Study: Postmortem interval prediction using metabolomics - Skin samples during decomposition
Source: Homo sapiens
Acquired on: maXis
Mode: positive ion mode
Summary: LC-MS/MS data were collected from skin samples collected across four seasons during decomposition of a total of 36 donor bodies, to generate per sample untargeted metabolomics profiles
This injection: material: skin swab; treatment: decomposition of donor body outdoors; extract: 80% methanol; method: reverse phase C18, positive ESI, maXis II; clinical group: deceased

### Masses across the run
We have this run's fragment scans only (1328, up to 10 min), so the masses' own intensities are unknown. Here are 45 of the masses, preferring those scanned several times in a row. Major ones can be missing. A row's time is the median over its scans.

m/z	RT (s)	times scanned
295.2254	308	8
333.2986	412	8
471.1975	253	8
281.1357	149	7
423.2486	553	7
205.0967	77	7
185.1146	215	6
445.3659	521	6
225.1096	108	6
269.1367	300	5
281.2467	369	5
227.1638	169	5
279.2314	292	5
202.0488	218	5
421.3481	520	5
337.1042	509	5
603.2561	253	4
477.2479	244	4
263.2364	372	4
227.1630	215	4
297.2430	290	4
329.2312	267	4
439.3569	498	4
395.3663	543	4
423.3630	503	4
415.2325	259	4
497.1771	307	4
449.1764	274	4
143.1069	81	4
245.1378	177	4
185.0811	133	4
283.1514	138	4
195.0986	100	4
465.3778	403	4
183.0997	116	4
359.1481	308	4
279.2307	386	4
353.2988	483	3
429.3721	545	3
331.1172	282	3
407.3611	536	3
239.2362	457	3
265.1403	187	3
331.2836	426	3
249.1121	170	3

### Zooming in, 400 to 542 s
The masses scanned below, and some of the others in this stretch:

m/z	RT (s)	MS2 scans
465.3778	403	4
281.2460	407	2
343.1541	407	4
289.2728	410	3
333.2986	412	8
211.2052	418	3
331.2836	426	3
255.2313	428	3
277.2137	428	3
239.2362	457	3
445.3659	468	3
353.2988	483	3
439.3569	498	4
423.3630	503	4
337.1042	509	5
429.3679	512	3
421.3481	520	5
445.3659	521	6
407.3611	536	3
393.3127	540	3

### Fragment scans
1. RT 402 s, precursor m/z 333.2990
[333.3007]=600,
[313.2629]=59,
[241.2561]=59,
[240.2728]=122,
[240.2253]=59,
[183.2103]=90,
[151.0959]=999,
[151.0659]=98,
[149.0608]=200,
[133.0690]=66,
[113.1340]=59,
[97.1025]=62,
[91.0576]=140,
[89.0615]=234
C19H41O4+; most likely C19H40O4 as [M+H]+. No structure assigned. Estimated probability 0.86. Class: Organooxygen compounds.
Ranked candidates for C19H40O4 [M+H]+:
  0.45 2-[2-(2-tridecoxyethoxy)ethoxy]ethanol, CCCCCCCCCCCCCOCCOCCOCCO
  0.04 2-[2-[2-(2-pentyloctoxy)ethoxy]ethoxy]ethanol, CCCCCCC(CCCCC)COCCOCCOCCO
  0.04 2-[2-(2-tridecan-6-yloxyethoxy)ethoxy]ethanol, CCCCCCCC(CCCCC)OCCOCCOCCO
  0.03 2-[2-(2-tridecan-5-yloxyethoxy)ethoxy]ethanol, CCCCCCCCC(CCCC)OCCOCCOCCO
  0.44 something else
Annotated peaks:
  333.3007 = C19H41O4+ precursor
  183.2103 = C13H27+
  151.0959 = C6H15O4+
  113.1340 = C8H17+
  97.1025 = C7H13+

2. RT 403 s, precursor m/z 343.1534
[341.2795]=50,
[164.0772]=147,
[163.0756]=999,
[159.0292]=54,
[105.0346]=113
[M+H]+ of C20H22O5, probably Di(propylene glycol) dibenzoate, CC(COCC(C)OC(=O)c1ccccc1)OC(=O)c1ccccc1. A better scan would help confirm this. Estimated probability 0.77.
Ranked candidates for C20H22O5 [M+H]+:
  0.77 Di(propylene glycol) dibenzoate, CC(COCC(C)OC(=O)c1ccccc1)OC(=O)c1ccccc1
  0.05 2-(2-benzoyloxypropoxy)propyl benzoate, CC(COC(=O)c1ccccc1)OCC(C)OC(=O)c1ccccc1
  0.18 something else
Annotated peaks:
  163.0756 = C10H11O2+ (*CC(C)OC(=O)c1ccccc1)
  159.0292 = C6H7O5+
  105.0346 = C7H5O+ benzoyl

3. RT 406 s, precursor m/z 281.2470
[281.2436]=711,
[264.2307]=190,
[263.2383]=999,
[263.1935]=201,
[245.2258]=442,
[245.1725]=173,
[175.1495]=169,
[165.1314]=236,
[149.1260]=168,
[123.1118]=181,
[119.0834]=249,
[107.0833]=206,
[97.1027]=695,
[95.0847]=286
Tentative formulas, best first: C18H33O2+ 0.82. Top candidate: [M+H]+ of C18H32O2. Assuming C18H33O2+: peaks explained: 263.2383 C18H31O+, 245.2258 C18H29+, 97.1027 C7H13+, 95.0847 C7H11+. Mass differences fit H2O to 263.2383, 2 H2O to 245.2258.

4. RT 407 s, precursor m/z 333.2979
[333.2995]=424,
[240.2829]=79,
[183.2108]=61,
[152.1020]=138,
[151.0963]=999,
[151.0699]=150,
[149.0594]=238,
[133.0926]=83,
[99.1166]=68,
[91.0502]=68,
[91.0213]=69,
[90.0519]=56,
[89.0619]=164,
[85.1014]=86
Tentative composition C19H41O4+. Estimated probability 0.59. Class: Organooxygen compounds.
Ranked candidates for C19H40O4 [M+H]+:
  0.48 2-[2-(2-tridecoxyethoxy)ethoxy]ethanol, CCCCCCCCCCCCCOCCOCCOCCO
  0.52 something else
Annotated peaks:
  333.2995 = C19H41O4+ precursor
  183.2108 = C13H27+
  151.0963 = C6H15O4+
  99.1166 = C7H15+
  85.1014 = C6H13+

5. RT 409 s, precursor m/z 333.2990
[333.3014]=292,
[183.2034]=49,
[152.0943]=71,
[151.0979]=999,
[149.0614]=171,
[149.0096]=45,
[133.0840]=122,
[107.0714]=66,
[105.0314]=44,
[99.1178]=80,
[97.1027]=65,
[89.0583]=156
C19H41O4+; most likely C19H40O4 as [M+H]+. No structure assigned. Estimated probability 0.81.
Ranked candidates for C19H40O4 [M+H]+:
  0.45 2-[2-(2-tridecoxyethoxy)ethoxy]ethanol, CCCCCCCCCCCCCOCCOCCOCCO
  0.04 2-[2-[2-(2-pentyloctoxy)ethoxy]ethoxy]ethanol, CCCCCCC(CCCCC)COCCOCCOCCO
  0.03 2-[2-(2-tridecan-6-yloxyethoxy)ethoxy]ethanol, CCCCCCCC(CCCCC)OCCOCCOCCO
  0.48 something else
Annotated peaks:
  333.3014 = C19H41O4+ precursor
  151.0979 = C6H15O4+
  107.0714 = C4H11O3+
  99.1178 = C7H15+
  97.1027 = C7H13+

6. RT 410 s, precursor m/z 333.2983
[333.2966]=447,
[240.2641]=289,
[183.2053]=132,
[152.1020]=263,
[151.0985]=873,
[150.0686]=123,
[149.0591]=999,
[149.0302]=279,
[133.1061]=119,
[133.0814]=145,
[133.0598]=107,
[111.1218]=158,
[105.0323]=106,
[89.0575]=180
Tentative composition C19H41O4+.

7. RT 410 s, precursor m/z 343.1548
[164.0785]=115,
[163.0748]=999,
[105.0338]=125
Tentatively Di(propylene glycol) dibenzoate, CC(COCC(C)OC(=O)c1ccccc1)OC(=O)c1ccccc1 (C20H22O5, [M+H]+). Estimated probability 0.61. Class: Benzene and substituted derivatives.
Ranked candidates for C20H22O5 [M+H]+:
  0.61 Di(propylene glycol) dibenzoate, CC(COCC(C)OC(=O)c1ccccc1)OC(=O)c1ccccc1
  0.11 2-(2-benzoyloxypropoxy)propyl benzoate, CC(COC(=O)c1ccccc1)OCC(C)OC(=O)c1ccccc1
  0.10 3-(3-benzoyloxypropoxy)propyl benzoate, O=C(OCCCOCCCOC(=O)c1ccccc1)c1ccccc1
  0.09 2-(1-benzoyloxypropan-2-yloxy)propyl benzoate, CC(COC(=O)c1ccccc1)OC(C)COC(=O)c1ccccc1
  0.09 something else
Annotated peaks:
  163.0748 = C10H11O2+
  105.0338 = C7H5O+

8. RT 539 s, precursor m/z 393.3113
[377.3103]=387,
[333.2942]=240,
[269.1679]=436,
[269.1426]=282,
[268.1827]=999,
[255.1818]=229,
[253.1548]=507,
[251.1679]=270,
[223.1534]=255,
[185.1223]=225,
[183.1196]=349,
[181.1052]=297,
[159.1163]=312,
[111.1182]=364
Mass differences fit C2H4O2 to 333.2942. Small ions: 111.1182 C8H15+.

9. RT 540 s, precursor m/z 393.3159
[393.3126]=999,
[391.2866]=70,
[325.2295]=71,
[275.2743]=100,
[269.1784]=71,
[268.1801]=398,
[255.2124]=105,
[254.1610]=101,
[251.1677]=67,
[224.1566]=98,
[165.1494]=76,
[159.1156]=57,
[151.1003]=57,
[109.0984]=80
Tentative formulas, best first: C28H41O+ 0.50.

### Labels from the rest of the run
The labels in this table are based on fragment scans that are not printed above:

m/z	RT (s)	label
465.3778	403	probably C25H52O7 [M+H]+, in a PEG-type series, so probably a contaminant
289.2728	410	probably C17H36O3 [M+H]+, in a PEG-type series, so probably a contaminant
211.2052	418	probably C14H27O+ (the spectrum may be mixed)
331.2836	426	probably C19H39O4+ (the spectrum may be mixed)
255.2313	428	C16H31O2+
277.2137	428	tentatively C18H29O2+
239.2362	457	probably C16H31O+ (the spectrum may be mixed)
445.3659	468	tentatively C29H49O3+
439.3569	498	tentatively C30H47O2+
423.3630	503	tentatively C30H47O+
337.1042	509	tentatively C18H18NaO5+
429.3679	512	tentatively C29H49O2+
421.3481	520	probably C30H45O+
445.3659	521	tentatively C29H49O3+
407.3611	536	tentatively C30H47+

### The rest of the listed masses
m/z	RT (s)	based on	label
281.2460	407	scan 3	unknown
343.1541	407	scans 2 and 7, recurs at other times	likely Di(propylene glycol) dibenzoate, C20H22O5 [M+H]+, usually a lab contaminant (perhaps background, or a peak's tail)
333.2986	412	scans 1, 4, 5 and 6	probably C19H40O4 [M+H]+, in a PEG-type series, so probably a contaminant
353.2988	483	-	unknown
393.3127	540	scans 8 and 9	unknown